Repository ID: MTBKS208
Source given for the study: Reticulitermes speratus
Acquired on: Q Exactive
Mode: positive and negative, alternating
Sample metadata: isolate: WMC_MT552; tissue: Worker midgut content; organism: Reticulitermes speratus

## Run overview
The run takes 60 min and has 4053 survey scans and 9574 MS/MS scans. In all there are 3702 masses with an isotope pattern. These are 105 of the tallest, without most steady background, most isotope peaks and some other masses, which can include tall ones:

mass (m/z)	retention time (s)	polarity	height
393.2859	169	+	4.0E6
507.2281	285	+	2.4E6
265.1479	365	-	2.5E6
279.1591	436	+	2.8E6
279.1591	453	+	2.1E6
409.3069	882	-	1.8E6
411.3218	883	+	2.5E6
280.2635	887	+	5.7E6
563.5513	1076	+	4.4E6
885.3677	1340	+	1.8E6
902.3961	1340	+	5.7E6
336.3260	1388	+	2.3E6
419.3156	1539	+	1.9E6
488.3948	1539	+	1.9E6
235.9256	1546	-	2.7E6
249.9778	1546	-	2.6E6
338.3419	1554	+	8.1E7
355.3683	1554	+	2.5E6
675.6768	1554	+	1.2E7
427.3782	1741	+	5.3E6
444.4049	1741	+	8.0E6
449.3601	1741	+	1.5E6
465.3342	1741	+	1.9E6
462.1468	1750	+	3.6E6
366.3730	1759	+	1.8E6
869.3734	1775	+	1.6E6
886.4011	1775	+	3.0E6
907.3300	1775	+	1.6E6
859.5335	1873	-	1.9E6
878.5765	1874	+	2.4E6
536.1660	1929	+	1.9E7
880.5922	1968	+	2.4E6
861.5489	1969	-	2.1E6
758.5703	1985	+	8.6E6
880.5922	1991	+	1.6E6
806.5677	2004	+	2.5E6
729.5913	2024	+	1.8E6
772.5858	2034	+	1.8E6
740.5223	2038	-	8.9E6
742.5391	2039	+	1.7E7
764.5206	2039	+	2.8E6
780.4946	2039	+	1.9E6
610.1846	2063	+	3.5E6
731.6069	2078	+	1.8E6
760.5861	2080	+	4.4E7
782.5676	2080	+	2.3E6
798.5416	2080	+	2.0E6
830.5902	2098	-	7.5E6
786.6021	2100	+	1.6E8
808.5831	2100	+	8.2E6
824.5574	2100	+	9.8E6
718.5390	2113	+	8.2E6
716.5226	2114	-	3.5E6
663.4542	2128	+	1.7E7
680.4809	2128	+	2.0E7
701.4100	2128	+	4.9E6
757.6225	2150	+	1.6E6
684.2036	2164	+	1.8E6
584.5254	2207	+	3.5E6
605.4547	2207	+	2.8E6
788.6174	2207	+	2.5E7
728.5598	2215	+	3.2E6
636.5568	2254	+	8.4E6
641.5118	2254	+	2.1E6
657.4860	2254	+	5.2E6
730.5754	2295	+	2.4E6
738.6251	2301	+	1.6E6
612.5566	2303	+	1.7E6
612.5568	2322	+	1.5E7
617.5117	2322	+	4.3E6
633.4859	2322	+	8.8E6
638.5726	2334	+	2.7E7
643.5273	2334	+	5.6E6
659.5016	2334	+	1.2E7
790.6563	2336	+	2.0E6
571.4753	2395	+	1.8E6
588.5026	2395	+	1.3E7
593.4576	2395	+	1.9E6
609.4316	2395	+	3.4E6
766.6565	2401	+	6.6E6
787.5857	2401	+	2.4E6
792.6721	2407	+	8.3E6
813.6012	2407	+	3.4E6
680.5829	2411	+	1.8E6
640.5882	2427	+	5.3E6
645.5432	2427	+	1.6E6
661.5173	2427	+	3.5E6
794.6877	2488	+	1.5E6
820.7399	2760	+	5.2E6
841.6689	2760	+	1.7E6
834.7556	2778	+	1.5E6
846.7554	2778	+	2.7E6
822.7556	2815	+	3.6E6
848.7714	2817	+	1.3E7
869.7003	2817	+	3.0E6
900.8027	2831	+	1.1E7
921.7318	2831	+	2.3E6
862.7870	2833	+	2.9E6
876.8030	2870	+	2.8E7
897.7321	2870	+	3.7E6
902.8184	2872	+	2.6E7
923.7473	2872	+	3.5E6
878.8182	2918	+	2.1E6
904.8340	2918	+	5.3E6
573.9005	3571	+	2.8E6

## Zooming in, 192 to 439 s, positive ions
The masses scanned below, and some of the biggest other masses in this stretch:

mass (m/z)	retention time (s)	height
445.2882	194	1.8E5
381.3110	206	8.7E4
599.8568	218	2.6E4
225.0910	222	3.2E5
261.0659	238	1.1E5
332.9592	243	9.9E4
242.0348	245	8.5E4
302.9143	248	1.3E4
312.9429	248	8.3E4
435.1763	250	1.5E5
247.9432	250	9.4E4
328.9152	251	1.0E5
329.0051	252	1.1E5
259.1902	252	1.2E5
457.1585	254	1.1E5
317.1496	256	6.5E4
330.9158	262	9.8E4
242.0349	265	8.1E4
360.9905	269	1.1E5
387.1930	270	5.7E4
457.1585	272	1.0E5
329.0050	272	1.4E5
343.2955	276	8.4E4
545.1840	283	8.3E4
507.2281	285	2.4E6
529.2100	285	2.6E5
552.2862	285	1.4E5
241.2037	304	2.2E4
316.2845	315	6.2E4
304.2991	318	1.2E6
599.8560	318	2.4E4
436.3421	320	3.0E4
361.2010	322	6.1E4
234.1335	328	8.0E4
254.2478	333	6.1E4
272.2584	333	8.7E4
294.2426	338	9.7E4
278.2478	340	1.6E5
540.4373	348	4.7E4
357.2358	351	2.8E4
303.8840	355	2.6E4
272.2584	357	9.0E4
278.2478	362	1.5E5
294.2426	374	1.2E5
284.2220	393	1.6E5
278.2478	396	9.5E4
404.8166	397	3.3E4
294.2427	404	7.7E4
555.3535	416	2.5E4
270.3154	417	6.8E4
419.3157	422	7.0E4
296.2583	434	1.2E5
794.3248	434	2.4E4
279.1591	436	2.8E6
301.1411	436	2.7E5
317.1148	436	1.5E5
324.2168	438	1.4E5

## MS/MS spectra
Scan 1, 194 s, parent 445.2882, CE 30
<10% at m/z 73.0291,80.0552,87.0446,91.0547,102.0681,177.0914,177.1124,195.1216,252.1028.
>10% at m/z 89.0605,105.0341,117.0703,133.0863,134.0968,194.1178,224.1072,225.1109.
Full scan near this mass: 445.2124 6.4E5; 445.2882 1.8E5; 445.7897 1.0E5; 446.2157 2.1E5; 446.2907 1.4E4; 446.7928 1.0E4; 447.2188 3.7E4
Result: No confident formula. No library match. The spectrum may be mixed.

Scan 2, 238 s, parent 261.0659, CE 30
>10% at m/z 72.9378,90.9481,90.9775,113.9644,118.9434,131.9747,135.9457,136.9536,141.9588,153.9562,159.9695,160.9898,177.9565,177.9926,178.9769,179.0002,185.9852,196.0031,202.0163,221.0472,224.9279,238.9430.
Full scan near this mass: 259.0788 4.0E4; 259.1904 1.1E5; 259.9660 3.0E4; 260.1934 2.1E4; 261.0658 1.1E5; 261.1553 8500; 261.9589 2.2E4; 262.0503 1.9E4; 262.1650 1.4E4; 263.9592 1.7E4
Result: Probably not a sample metabolite as such: iron adduct ion, FeC9H19NO4+.

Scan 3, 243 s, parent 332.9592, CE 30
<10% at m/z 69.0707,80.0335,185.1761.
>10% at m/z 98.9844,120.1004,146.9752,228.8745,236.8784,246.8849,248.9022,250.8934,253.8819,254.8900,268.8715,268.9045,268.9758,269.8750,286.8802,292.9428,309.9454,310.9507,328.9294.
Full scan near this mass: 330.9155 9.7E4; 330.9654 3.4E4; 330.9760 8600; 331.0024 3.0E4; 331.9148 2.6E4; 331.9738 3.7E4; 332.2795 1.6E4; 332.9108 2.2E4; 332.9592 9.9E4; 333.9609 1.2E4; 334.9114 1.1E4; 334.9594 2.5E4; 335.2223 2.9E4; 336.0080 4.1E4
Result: Likely inorganic or metal-containing ion.

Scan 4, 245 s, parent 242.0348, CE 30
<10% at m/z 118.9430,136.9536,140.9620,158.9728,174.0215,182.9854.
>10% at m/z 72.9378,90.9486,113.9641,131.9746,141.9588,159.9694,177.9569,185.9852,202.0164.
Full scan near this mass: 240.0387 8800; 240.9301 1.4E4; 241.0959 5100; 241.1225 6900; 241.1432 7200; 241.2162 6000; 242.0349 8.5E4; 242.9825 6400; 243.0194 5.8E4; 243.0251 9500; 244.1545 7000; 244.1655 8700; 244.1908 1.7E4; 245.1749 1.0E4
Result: Likely inorganic or metal-containing ion.

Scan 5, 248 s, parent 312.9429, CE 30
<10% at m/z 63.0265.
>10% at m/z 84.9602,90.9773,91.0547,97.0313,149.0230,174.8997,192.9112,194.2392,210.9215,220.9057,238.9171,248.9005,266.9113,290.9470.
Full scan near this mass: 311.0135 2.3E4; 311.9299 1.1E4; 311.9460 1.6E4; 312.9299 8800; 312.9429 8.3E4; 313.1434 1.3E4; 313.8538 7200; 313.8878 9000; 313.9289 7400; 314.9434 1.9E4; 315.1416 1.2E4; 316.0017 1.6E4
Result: Likely inorganic or metal-containing ion.

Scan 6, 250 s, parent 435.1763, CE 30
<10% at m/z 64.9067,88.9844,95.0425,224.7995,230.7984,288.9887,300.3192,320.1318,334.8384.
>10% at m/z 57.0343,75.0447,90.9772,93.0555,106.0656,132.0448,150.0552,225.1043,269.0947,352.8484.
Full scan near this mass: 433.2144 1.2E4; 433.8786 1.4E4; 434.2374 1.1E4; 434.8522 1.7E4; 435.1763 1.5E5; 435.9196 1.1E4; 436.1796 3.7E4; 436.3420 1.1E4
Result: Tentative composition C21H27N2O8+. Another ion of the same compound would help confirm this.
Annotated peaks: 150.0552 C8H8NO2+ | 132.0448 C8H6NO+ | 106.0656 C7H8N+ | 93.0555 C3H9O3+ | 75.0447 C3H7O2+ | 57.0343 C3H5O+

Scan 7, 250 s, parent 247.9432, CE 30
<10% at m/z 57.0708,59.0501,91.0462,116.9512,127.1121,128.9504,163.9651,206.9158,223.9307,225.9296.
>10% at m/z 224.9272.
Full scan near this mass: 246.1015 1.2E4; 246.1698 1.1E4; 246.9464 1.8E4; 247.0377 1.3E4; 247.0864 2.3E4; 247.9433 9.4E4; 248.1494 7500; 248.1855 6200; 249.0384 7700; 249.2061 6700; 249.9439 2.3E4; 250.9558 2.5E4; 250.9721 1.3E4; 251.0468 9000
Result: Likely inorganic or metal-containing ion.

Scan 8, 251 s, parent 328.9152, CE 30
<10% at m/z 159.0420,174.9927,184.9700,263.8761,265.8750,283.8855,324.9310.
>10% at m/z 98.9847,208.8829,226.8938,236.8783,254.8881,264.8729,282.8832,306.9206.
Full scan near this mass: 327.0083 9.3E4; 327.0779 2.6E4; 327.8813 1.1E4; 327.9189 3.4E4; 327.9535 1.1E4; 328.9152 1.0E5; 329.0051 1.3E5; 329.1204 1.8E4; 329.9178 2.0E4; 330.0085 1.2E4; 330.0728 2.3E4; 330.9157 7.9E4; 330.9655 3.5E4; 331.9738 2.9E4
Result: Likely inorganic or metal-containing ion. The spectrum may be mixed.

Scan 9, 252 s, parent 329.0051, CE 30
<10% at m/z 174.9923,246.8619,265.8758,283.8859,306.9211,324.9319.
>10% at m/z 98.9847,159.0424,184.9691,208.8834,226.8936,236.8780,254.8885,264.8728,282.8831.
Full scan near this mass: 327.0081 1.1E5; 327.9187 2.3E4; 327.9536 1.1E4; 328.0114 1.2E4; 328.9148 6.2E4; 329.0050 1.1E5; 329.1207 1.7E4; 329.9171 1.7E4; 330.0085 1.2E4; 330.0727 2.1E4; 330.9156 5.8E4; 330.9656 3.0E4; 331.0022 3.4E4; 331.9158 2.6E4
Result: Likely inorganic or metal-containing ion.

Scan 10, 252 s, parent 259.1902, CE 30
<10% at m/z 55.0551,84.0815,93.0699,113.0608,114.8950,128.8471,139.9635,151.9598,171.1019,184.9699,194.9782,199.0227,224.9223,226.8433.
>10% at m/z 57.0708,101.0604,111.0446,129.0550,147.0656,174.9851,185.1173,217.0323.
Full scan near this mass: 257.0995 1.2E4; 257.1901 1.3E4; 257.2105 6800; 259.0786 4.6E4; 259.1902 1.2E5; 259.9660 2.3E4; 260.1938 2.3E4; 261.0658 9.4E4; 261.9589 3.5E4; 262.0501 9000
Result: [M+H]+ of C14H26O4; best candidate, uncertain: dibutyladipate, CCCCOC(=O)CCCCC(=O)OCCCC.
Annotated peaks: 185.1173 C10H17O3+ (C4H10O lost) | 171.1019 C9H15O3+ (C5H12O lost) | 147.0656 C6H11O4+ | 129.0550 C6H9O3+ | 113.0608 C6H9O2+ | 111.0446 C6H7O2+ | 101.0604 C5H9O2+ | 93.0699 C7H9+ | 57.0708 C4H9+ | 55.0551 C4H7+
Structure candidates for C14H26O4 [M+H]+, most likely first: 0.54 dibutyladipate, CCCCOC(=O)CCCCC(=O)OCCCC | 0.19 Diisobutyl adipate, CC(C)COC(=O)CCCCC(=O)OCC(C)C | 0.27 something else

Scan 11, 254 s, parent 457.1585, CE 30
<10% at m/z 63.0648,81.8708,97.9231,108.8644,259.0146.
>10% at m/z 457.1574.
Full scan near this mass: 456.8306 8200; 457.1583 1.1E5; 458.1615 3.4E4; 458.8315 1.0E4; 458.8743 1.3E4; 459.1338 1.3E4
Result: Tentative composition C21H26N2NaO8+. Another ion of the same compound would help confirm this.

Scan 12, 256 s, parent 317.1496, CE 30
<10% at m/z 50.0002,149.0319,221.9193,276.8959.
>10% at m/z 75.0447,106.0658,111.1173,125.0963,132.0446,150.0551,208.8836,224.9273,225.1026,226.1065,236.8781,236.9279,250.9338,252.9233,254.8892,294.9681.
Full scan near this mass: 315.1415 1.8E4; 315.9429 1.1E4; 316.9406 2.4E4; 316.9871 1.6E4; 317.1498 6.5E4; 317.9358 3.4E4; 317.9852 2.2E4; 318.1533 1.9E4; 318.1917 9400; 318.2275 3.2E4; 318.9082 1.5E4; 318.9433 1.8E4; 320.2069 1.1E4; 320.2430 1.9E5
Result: Tentative formulas, best first: C17H21N2O4+ 0.85. If right, neutral C17H20N2O4, [M+H]+. If C17H21N2O4+: peaks explained: 225.1026 C14H13N2O+, 150.0551 C8H8NO2+, 132.0446 C8H6NO+, 125.0963 C8H13O+, 111.1173 C8H15+, 106.0658 C7H8N+, 75.0447 C3H7O2+. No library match. The spectrum may be mixed.

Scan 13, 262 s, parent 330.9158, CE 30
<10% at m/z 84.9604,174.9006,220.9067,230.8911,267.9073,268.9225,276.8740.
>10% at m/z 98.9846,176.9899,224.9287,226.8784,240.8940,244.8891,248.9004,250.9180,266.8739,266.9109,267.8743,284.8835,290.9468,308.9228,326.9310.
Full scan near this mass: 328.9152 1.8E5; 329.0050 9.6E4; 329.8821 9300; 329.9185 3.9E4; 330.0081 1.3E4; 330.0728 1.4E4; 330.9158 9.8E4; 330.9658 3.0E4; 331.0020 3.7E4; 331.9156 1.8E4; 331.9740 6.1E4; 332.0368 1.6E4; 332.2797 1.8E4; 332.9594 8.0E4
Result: Likely inorganic or metal-containing ion.

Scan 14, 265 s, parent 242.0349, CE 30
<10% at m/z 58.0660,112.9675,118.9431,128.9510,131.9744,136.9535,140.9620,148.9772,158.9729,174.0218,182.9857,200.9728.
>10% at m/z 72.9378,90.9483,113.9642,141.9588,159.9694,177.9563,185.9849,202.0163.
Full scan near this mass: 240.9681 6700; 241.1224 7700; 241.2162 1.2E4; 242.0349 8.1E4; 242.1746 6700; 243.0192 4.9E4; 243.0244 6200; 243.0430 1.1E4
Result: Likely inorganic or metal-containing ion.

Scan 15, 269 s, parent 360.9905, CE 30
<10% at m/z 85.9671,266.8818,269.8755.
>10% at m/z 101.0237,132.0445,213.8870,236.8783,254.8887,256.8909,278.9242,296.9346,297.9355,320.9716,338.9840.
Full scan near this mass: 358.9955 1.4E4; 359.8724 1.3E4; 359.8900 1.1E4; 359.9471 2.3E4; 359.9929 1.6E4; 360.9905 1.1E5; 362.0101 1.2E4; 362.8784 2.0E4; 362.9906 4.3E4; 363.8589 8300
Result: Likely inorganic or metal-containing ion.

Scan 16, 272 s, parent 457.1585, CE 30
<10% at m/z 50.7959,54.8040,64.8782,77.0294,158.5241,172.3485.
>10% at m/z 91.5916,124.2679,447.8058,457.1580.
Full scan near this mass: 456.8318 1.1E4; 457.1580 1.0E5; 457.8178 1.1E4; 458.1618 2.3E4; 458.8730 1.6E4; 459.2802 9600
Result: Ion formula C21H26N2NaO8+; adduct and structure open. Another ion of the same compound would help confirm this.

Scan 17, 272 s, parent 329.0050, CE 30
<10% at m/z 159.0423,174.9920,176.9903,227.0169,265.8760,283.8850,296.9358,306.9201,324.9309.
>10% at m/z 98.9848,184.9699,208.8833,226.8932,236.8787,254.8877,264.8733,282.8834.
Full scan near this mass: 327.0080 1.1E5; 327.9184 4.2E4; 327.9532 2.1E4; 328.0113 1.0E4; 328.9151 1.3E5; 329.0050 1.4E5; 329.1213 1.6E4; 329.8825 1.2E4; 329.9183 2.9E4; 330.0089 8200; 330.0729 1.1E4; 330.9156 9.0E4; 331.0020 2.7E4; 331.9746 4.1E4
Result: Likely inorganic or metal-containing ion. The spectrum may be mixed.

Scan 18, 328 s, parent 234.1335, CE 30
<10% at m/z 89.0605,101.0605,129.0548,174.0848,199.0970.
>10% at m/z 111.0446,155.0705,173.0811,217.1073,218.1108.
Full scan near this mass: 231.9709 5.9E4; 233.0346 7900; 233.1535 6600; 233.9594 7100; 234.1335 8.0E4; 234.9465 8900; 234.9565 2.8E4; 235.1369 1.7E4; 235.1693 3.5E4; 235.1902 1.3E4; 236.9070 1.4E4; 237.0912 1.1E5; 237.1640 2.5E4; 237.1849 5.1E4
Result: [M+NH4]+ of C10H16O5; probably Lactone G (AA-DEG), O=C1CCCCC(=O)OCCOCCO1 or a near isomer.
Annotated peaks: 217.1073 C10H17O5+ (NH3 lost) | 199.0970 C10H15O4+ (H2O + NH3 lost) | 173.0811 C8H13O4+ (C2H7NO lost) | 155.0705 C8H11O3+ | 129.0548 C6H9O3+ | 111.0446 C6H7O2+ | 101.0605 C5H9O2+ | 89.0605 C4H9O2+
Structure candidates for C10H16O5 [M+NH4]+, most likely first: 0.42 Lactone G (AA-DEG), O=C1CCCCC(=O)OCCOCCO1 | 0.58 something else

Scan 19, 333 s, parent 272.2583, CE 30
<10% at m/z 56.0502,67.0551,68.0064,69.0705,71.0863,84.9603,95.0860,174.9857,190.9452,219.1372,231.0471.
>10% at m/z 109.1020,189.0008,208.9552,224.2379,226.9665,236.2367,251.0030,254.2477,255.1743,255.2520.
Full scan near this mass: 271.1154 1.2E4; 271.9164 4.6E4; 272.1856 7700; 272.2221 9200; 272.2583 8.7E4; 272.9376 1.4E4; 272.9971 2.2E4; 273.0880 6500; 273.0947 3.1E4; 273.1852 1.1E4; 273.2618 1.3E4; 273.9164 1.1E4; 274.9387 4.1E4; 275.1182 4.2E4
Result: Ion C16H34NO2+, likely [M+H]+ of C16H33NO2; structure open. Much of the strong signal is not assigned to this ion. The spectrum may be mixed.

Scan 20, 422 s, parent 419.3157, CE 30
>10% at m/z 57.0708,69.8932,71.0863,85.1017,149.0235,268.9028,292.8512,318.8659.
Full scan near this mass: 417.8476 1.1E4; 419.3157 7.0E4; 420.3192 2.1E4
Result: Ion C26H43O4+, likely [M+H]+ of C26H42O4; structure open.
Annotated peaks: 149.0235 C8H5O3+ | 85.1017 C6H13+ | 71.0863 C5H11+ | 57.0708 C4H9+

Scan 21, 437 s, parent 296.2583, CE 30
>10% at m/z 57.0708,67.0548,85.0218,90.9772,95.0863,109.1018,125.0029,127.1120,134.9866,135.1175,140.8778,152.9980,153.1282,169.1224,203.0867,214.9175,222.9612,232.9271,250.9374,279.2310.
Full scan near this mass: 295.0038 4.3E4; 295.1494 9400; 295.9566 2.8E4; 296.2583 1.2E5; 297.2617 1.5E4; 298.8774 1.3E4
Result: Ion formula C18H34NO2+; adduct and structure open. Much of the strong signal is not assigned to this ion.

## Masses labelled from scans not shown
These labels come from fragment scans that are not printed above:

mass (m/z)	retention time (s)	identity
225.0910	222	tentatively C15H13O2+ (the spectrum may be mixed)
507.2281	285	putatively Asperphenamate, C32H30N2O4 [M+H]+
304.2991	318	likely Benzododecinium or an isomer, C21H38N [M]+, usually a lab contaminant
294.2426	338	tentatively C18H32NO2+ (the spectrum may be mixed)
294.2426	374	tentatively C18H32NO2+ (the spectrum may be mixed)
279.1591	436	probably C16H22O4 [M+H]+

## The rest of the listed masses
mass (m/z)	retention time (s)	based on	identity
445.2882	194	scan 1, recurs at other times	unlabelled (perhaps background, or a peak's tail)
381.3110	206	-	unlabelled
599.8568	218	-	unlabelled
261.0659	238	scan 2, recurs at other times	probably an iron adduct ion (perhaps background, or a peak's tail)
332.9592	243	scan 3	probably an inorganic or metal-containing ion
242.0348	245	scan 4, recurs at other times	probably an inorganic or metal-containing ion (perhaps background, or a peak's tail)
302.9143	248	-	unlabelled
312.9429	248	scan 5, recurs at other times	probably an inorganic or metal-containing ion (perhaps background, or a peak's tail)
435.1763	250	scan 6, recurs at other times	tentatively C21H27N2O8+ (perhaps background, or a peak's tail)
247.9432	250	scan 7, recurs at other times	probably an inorganic or metal-containing ion (perhaps background, or a peak's tail)
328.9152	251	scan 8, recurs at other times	probably an inorganic or metal-containing ion (perhaps background, or a peak's tail)
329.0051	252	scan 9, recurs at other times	probably an inorganic or metal-containing ion (perhaps background, or a peak's tail)
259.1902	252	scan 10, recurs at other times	tentatively dibutyladipate, C14H26O4 [M+H]+, usually a lab contaminant (perhaps background, or a peak's tail)
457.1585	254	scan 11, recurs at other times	tentatively C21H26N2NaO8+ (perhaps background, or a peak's tail)
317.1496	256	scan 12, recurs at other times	unlabelled (perhaps background, or a peak's tail)
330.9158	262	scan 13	probably an inorganic or metal-containing ion
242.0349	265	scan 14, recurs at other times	probably an inorganic or metal-containing ion (perhaps background, or a peak's tail)
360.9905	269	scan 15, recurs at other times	probably an inorganic or metal-containing ion (perhaps background, or a peak's tail)
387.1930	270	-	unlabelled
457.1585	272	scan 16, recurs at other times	probably C21H26N2NaO8+ (perhaps background, or a peak's tail)
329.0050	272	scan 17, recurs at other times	probably an inorganic or metal-containing ion (perhaps background, or a peak's tail)
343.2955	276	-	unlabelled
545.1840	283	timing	probably [M+K]+ of the molecule that gives 507.2281 (putatively Asperphenamate)
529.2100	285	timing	probably [M+Na]+ of the molecule that gives 507.2281 (putatively Asperphenamate)
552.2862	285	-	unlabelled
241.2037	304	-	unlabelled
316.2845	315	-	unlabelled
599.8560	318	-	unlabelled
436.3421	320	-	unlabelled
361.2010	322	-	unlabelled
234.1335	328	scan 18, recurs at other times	likely Lactone G (AA-DEG) or an isomer, C10H16O5 [M+NH4]+, usually a lab contaminant (perhaps background, or a peak's tail)
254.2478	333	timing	probably [M+H-H2O]+ of the molecule that gives 272.2584 (C16H33NO2)
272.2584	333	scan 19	probably C16H33NO2 [M+H]+ (the spectrum may be mixed)
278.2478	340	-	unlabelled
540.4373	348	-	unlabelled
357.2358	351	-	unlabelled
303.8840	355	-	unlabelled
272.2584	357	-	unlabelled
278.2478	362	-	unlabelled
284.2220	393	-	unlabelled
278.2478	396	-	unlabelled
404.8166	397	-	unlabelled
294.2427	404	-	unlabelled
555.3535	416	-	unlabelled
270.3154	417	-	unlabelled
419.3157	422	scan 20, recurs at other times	probably C26H42O4 [M+H]+ (perhaps background, or a peak's tail)
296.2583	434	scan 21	probably C18H34NO2+ (the spectrum may be mixed)
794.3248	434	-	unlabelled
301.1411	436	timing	probably [M+Na]+ of the molecule that gives 279.1591 (C16H22O4)
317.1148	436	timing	probably [M+K]+ of the molecule that gives 279.1591 (C16H22O4)
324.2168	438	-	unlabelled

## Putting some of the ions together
- At 285 s, 3 masses probably come from one molecule, putatively Asperphenamate (C32H30N2O4): 507.2281 [M+H]+, 529.2100 [M+Na]+ and 545.1840 [M+K]+.
- At 333 s, 2 masses probably come from one molecule, C16H33NO2: 272.2584 [M+H]+ and 254.2478 [M+H-H2O]+.
- At 436 s, 3 masses probably come from one molecule, C16H22O4: 279.1591 [M+H]+, 301.1411 [M+Na]+ and 317.1148 [M+K]+.